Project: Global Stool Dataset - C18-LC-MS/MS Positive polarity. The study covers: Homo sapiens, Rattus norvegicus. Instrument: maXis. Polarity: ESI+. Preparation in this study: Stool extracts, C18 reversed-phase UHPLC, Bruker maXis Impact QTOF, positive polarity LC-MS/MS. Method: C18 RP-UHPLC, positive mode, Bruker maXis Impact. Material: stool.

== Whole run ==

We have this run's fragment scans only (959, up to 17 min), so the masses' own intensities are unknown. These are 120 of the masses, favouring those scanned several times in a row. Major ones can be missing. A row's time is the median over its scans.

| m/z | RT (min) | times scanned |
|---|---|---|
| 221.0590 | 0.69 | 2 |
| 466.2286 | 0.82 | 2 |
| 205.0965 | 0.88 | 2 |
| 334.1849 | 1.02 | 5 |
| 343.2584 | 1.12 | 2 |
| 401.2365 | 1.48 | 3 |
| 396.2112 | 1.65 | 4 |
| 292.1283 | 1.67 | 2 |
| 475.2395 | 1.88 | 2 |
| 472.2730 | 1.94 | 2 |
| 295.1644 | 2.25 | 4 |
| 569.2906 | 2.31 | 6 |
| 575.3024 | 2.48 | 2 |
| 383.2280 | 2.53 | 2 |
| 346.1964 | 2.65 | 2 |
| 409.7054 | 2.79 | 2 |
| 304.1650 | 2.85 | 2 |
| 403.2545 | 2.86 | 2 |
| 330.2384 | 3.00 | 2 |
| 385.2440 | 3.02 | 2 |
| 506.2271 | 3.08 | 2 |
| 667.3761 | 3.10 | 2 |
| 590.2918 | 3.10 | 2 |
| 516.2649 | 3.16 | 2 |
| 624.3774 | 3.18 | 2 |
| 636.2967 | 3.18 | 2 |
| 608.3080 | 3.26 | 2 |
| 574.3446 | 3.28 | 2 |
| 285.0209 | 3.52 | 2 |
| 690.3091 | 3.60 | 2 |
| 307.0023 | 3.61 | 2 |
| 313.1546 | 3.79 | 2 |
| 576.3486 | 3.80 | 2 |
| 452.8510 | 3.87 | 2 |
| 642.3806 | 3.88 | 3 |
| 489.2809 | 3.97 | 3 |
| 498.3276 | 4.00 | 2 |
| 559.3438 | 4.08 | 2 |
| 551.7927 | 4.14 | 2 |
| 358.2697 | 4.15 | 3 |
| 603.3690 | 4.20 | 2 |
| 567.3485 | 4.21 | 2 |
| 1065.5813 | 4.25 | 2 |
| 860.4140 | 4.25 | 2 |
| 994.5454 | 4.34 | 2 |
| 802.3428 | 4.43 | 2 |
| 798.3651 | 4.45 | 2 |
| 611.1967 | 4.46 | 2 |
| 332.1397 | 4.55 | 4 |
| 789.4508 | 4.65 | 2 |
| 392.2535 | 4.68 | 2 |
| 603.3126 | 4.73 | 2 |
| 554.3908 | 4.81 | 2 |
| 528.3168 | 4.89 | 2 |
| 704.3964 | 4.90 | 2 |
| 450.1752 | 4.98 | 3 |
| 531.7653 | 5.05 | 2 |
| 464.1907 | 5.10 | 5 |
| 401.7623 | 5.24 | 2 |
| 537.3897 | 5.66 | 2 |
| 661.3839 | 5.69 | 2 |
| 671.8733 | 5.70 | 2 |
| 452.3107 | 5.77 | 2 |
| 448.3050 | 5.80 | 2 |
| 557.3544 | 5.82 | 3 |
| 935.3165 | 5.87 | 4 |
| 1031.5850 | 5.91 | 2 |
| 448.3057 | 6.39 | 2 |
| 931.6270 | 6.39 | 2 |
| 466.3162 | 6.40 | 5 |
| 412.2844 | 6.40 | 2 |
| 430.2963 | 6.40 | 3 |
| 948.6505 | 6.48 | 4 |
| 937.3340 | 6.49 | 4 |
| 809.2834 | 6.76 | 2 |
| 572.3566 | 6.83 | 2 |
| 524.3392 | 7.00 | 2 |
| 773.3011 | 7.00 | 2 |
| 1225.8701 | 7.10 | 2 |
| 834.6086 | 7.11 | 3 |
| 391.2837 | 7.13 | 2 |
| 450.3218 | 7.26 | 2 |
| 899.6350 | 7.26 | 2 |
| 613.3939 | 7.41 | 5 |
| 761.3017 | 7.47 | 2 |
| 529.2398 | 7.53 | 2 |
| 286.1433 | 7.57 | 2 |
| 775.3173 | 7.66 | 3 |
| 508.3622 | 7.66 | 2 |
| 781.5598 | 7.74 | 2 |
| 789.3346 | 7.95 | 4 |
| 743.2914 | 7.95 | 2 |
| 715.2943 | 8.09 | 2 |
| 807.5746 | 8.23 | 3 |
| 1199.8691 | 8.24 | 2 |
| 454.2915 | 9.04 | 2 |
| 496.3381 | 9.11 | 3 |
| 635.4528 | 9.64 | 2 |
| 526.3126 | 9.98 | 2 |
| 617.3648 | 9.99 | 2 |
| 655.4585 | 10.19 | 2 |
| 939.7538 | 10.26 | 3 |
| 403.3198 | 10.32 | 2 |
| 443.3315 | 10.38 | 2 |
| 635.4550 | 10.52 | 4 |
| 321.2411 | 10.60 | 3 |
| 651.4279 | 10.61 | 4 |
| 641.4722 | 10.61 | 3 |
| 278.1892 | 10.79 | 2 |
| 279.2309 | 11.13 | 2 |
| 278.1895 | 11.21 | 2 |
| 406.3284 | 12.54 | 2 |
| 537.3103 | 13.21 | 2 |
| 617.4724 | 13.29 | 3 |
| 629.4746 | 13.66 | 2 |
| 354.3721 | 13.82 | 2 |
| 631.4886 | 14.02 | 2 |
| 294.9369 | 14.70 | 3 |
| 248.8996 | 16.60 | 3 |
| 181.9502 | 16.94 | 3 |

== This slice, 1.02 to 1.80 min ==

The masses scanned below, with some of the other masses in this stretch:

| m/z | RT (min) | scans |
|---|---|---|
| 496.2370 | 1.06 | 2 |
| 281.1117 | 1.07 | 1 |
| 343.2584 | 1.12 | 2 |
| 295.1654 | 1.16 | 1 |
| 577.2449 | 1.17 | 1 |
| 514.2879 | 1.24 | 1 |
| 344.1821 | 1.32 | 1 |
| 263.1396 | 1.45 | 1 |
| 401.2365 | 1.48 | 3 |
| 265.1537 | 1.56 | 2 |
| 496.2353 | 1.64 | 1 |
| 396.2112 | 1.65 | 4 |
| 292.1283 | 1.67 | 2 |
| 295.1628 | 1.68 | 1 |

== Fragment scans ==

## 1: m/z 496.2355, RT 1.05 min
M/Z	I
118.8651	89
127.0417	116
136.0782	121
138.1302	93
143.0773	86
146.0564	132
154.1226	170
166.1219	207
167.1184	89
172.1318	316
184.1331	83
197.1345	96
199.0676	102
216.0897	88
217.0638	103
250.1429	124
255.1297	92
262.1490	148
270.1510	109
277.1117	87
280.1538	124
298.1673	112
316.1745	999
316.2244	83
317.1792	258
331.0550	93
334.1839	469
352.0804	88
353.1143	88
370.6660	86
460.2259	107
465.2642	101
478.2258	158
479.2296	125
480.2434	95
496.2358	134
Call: Ion formula probably C21H38NO12+. This scan alone may not settle the call.
Peaks:
- 127.0417 C9H5N+•
- 154.1226 C9H16NO+
- 166.1219 C10H16NO+
- 172.1318 C9H18NO2+
- 184.1331 C10H18NO2+
- 217.0638 C16H9O+
- 250.1429 C14H20NO3+
- 316.1745 C15H26NO6+ loss of C6H12O6
- 316.2244 C20H30NO2+
- 334.1839 C15H28NO7+ loss of C6H10O5
- 478.2258 C21H36NO11+ loss of H2O
- 496.2358 C21H38NO12+ precursor

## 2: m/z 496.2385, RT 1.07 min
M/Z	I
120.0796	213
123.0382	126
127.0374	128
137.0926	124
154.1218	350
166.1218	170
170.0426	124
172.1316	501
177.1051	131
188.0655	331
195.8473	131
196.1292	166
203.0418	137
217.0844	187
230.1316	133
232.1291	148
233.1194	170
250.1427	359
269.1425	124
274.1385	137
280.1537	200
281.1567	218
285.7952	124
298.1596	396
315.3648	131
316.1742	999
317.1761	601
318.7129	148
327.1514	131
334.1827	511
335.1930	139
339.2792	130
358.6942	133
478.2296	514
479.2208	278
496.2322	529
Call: Losses from the precursor: H2O to 478.2296, C6H12O6 to 316.1742, C12H20O10 to 172.1316. No formula scored well. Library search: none.

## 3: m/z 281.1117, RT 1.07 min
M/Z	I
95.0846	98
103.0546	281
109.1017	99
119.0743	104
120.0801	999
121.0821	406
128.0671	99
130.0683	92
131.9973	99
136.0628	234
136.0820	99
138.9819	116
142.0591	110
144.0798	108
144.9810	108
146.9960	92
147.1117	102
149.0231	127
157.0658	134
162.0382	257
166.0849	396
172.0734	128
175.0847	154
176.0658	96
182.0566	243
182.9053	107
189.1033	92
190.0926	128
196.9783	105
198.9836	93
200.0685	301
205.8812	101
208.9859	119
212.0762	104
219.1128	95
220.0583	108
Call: [M+H]+ of C13H16N2O5; a weak lead is Asp-Phe, NC(CC(=O)O)C(=O)NC(Cc1ccccc1)C(=O)O or something close to it. Class: Carboxylic acids and derivatives.
Peaks:
- 95.0846 C7H11+ loss of C6H6N2O5
- 103.0546 C8H7+ loss of C5H10N2O5
- 109.1017 C8H13+ loss of C5H4N2O5
- 120.0801 C8H10N+ loss of C5H7NO5
- 136.0628 C7H8N2O+•
- 144.0798 C10H10N+ loss of C3H7NO5
- 149.0231 C8H5O3+ loss of C5H12N2O2
- 162.0382 C5H8NO5+ loss of C8H9N
- 166.0849 C9H12NO2+ loss of C4H5NO3
- 182.0566 C9H10O4+•
- 200.0685 C9H12O5+•
- 219.1128 C12H15N2O2+ loss of CH2O3
- 220.0583 C11H10NO4+ loss of C2H7NO

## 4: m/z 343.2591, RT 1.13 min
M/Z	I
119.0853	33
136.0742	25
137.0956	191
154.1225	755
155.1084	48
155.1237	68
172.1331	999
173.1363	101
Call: Ion formula C18H35N2O4+; adduct and structure open.
Peaks:
- 137.0956 C9H13O+
- 154.1225 C9H16NO+ loss of C9H19NO3
- 172.1331 C9H18NO2+ loss of C9H17NO2

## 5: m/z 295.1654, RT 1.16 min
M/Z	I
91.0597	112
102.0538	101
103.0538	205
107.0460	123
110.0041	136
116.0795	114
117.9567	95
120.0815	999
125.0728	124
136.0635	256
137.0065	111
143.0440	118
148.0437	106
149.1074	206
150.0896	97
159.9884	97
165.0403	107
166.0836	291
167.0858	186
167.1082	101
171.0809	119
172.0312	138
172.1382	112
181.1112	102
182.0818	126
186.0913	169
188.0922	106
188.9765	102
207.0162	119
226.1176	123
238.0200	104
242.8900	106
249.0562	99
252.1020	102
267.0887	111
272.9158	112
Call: Likely formula C15H22N2O4 ([M+H]+, ion C15H23N2O4+). This scan alone may not settle the call.
Peaks:
- 102.0538 C4H8NO2+ loss of C11H15NO2
- 103.0538 C8H7+ loss of C7H16N2O4
- 107.0460 C2H7N2O3+ loss of C13H16O
- 120.0815 C8H10N+ loss of C7H13NO4
- 136.0635 C7H8N2O+•
- 143.0440 C5H7N2O3+ loss of C10H16O
- 149.1074 C9H13N2+ loss of C6H10O4
- 167.0858 C13H11+
- 171.0809 C12H11O+
- 182.0818 C9H12NO3+ loss of C6H11NO
- 186.0913 C12H12NO+
- 188.0922 C8H14NO4+ loss of C7H9N

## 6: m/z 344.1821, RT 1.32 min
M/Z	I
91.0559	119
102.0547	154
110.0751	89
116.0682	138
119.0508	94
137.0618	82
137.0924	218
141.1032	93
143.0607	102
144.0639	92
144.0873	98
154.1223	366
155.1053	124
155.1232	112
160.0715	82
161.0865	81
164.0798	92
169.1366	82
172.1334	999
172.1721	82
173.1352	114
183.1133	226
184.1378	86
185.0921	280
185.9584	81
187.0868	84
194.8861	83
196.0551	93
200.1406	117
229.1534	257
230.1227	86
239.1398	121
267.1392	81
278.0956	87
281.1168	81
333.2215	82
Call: Fragments with one fitting formula: 172.1334 C9H18NO2+, 102.0547 C4H8NO2+. No formula scored well. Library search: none.

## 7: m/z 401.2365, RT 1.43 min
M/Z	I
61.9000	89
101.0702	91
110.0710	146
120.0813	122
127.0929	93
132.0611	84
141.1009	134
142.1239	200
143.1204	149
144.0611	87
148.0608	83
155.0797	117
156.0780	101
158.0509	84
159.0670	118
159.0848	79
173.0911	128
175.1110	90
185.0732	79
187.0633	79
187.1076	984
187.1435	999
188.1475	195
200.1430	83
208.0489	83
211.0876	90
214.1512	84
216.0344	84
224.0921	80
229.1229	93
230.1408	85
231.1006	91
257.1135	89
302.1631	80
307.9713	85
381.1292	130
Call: Fragments with one fitting formula: 173.0911 C7H13N2O3+, 120.0813 C8H10N+, 101.0702 C4H9N2O+. No formula scored well. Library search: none.

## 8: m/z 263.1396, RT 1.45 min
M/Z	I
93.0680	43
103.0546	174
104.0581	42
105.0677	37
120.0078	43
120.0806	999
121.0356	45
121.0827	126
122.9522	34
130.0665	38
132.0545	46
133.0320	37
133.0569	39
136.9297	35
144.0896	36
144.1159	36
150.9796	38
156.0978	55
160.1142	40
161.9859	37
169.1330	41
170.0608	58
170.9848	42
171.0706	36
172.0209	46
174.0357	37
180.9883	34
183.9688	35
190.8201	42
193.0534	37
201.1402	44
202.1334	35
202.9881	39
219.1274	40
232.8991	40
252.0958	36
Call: Likely formula C14H18N2O3 ([M+H]+, ion C14H19N2O3+).
Peaks:
- 103.0546 C8H7+ loss of C6H12N2O3
- 120.0806 C8H10N+ loss of C6H9NO3
- 170.0608 C11H8NO+

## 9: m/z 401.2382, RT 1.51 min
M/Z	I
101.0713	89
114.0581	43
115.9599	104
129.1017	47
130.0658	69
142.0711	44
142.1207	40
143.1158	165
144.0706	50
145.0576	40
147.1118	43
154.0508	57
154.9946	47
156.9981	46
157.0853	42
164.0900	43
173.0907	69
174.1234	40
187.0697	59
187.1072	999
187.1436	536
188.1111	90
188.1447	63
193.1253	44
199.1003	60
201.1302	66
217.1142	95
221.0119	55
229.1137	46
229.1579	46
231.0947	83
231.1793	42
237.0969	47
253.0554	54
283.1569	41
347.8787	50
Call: Fragments with one fitting formula: 130.0658 C9H8N+, 101.0713 C4H9N2O+. No formula scored well. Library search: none.

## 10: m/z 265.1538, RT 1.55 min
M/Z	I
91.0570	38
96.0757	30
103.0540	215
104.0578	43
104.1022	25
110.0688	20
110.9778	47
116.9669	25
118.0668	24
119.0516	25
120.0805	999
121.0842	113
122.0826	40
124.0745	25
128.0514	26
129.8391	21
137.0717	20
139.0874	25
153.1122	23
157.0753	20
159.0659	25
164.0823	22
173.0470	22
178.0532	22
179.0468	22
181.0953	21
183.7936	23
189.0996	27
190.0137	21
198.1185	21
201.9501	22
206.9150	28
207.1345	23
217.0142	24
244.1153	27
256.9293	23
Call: Likely formula C14H20N2O3 ([M+H]+, ion C14H21N2O3+). This scan alone may not settle the call.
Possible structures for C14H20N2O3 [M+H]+ (probability):
- Phenylalanylvaline, CC(C)C(NC(=O)C(N)Cc1ccccc1)C(=O)O: 14%
- CCOC(=O)C(C)NC(=O)C(N)Cc1ccccc1: 3%
- other: 83%
Peaks:
- 103.0540 C8H7+ loss of C6H14N2O3
- 120.0805 C8H10N+ loss of C6H11NO3

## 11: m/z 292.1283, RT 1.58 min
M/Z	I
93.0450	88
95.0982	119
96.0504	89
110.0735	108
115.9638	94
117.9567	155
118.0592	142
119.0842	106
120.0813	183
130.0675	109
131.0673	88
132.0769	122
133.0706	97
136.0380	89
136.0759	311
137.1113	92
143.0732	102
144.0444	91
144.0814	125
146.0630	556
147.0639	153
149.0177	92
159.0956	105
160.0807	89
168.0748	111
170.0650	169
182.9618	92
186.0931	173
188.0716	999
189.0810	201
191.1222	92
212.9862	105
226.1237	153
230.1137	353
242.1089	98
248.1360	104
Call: Ion formula probably C14H18N3O4+.

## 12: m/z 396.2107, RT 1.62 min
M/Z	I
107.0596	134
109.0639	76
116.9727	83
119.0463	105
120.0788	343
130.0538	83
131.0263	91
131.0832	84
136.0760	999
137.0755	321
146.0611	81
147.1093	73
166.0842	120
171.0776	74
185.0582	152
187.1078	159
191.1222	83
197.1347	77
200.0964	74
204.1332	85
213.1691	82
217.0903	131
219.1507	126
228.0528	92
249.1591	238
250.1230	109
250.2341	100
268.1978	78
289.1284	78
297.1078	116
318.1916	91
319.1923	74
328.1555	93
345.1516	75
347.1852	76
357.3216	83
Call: Ion formula probably C19H30N3O6+. This scan alone may not settle the call.
Peaks:
- 107.0596 C6H7N2+
- 109.0639 C7H9O+
- 136.0760 C8H10NO+
- 187.1078 C8H15N2O3+
- 204.1332 C8H18N3O3+ loss of C11H12O3
- 249.1591 C14H21N2O2+ loss of C5H9NO4
- 250.1230 C17H16NO+
- 297.1078 C13H17N2O6+ loss of C6H13N
- 318.1916 C15H28NO6+ loss of C4H2N2

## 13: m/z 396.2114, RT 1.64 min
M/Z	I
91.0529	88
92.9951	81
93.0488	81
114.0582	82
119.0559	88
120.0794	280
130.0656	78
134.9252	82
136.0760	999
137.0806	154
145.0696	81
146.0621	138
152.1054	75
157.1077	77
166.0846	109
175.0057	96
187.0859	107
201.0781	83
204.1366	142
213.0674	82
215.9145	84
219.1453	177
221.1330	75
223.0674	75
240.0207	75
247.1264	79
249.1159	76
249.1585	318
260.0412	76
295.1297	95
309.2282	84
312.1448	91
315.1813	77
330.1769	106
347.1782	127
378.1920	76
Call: Likely formula C19H29N3O6 ([M+H]+, ion C19H30N3O6+). This scan alone may not settle the call.
Peaks:
- 91.0529 C7H7+
- 120.0794 C8H10N+
- 130.0656 C9H8N+
- 136.0760 C8H10NO+
- 187.0859 C11H11N2O+
- 204.1366 C13H18NO+ loss of C6H12N2O5
- 221.1330 C17H17+
- 249.1585 C14H21N2O2+ loss of C5H9NO4
- 295.1297 C14H19N2O5+ loss of C5H11NO
- 312.1448 C15H22NO6+ loss of C4H8N2
- 315.1813 C16H27O6+ loss of C3H3N3
- 330.1769 C15H26N2O6+•

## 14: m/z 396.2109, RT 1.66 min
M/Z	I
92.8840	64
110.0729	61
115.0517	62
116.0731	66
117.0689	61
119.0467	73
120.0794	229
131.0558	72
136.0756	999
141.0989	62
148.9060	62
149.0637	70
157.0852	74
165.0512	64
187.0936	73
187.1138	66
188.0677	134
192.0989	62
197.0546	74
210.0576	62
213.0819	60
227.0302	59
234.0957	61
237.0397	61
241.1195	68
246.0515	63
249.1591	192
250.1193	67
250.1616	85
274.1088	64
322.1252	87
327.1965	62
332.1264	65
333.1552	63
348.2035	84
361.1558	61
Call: Ion formula probably C19H30N3O6+.
Peaks:
- 117.0689 C9H9+
- 120.0794 C8H10N+
- 136.0756 C8H10NO+
- 157.0852 C8H13O3+
- 165.0512 C4H9N2O5+
- 197.0546 C8H9N2O4+ loss of C11H21NO2
- 227.0302 C8H7N2O6+ loss of C11H23N
- 234.0957 C9H16NO6+ loss of C10H14N2
- 237.0397 C11H9O6+ loss of C8H21N3
- 249.1591 C14H21N2O2+ loss of C5H9NO4

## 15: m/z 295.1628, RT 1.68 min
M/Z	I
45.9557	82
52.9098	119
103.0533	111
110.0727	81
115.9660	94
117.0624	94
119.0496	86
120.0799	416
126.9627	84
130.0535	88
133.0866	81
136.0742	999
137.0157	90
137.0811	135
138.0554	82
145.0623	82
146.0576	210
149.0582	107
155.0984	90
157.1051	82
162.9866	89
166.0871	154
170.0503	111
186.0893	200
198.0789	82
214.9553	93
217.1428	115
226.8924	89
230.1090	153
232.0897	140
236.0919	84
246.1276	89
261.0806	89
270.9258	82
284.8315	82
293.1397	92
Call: Likely formula C15H22N2O4 ([M+H]+, ion C15H23N2O4+). This scan alone may not settle the call.
Peaks:
- 103.0533 C8H7+ loss of C7H16N2O4
- 119.0496 C8H7O+ loss of C7H16N2O3
- 120.0799 C8H10N+ loss of C7H13NO4
- 136.0742 C8H10NO+ loss of C7H13NO3
- 137.0811 C5H13O4+ loss of C10H10N2
- 138.0554 C7H8NO2+ loss of C8H15NO2
- 149.0582 C9H9O2+ loss of C6H14N2O2
- 217.1428 C11H21O4+ loss of C4H2N2
- 236.0919 C12H14NO4+ loss of C3H9N

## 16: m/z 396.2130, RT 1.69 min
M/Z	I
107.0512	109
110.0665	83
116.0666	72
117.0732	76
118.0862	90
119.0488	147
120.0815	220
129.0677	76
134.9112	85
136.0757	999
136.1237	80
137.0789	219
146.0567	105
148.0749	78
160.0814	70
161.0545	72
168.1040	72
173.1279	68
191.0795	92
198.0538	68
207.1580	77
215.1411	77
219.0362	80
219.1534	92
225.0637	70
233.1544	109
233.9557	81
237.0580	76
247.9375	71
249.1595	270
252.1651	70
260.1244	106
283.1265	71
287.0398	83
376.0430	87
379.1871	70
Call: Likely formula C19H29N3O6 ([M+H]+, ion C19H30N3O6+).
Possible structures for C19H29N3O6 [M+H]+ (probability):
- Tyr-Ile-Thr, CCC(C)C(NC(=O)C(N)Cc1ccc(O)cc1)C(=O)NC(C(=O)O)C(C)O: 5%
- Tyr-Leu-Thr, CC(C)CC(NC(=O)C(N)Cc1ccc(O)cc1)C(=O)NC(C(=O)O)C(C)O: 5%
- Tyr-Thr-Ile, CCC(C)C(NC(=O)C(NC(=O)C(N)Cc1ccc(O)cc1)C(C)O)C(=O)O: 4%
- other: 86%
Peaks:
- 118.0862 C5H12NO2+
- 119.0488 C8H7O+
- 120.0815 C8H10N+
- 136.0757 C8H10NO+
- 148.0749 C9H10NO+
- 161.0545 C5H9N2O4+
- 173.1279 C8H17N2O2+
- 198.0538 C12H8NO2+
- 207.1580 C10H23O4+ loss of C9H7N3O2
- 233.1544 C15H21O2+ loss of C4H9N3O4
- 249.1595 C14H21N2O2+ loss of C5H9NO4
- 260.1244 C10H18N3O5+ loss of C9H12O
- 283.1265 C13H19N2O5+ loss of C6H11NO
- 379.1871 C19H27N2O6+ loss of NH3

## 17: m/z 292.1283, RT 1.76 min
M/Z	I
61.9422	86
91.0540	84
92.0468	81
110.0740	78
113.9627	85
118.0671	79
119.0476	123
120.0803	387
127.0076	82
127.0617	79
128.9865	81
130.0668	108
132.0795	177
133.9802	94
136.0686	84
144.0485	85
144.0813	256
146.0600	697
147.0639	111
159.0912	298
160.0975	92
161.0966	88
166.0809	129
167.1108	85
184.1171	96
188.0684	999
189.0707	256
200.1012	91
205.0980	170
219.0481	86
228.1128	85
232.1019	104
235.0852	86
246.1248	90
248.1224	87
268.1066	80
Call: Likely formula C14H17N3O4 ([M+H]+, ion C14H18N3O4+). Class: Carboxylic acids and derivatives.
Possible structures for C14H17N3O4 [M+H]+ (probability):
- NC(CO)C(=O)NC(Cc1c[nH]c2ccccc12)C(=O)O: 15%
- CC(NNC(Cc1c[nH]c2ccccc12)C(=O)O)C(=O)O: 7%
- other: 78%
Peaks:
- 91.0540 C7H7+
- 119.0476 C6H5N3+•
- 120.0803 C8H10N+ loss of C6H8N2O4
- 132.0795 C9H10N+ loss of C5H8N2O4
- 144.0813 C10H10N+ loss of C4H8N2O4
- 146.0600 C9H8NO+ loss of C5H10N2O3
- 159.0912 C10H11N2+ loss of C4H7NO4
- 166.0809 C4H12N3O4+ loss of C10H6
- 200.1012 C8H14N3O3+ loss of C6H4O
- 205.0980 C11H13N2O2+ loss of C3H5NO2
- 228.1128 C13H14N3O+ loss of CH2O2 + H2O
- 246.1248 C13H16N3O2+ loss of CH2O2

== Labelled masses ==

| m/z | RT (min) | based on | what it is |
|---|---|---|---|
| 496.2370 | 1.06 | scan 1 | tentatively C21H38NO12+ |
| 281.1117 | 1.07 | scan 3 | tentatively Asp-Phe or an isomer, C13H16N2O5 [M+H]+ |
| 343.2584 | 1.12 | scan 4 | C18H35N2O4+ |
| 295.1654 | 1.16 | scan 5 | probably C15H22N2O4 [M+H]+ |
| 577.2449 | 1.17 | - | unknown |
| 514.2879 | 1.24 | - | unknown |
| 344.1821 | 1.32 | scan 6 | unknown |
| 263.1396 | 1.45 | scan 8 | probably C14H18N2O3 [M+H]+ |
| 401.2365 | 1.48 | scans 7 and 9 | unknown |
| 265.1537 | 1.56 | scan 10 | probably C14H20N2O3 [M+H]+ |
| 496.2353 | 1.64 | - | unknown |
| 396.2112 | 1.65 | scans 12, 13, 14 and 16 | probably C19H29N3O6 [M+H]+ |
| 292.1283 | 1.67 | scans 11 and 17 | probably C14H17N3O4 [M+H]+ |
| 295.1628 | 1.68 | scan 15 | probably C15H22N2O4 [M+H]+ |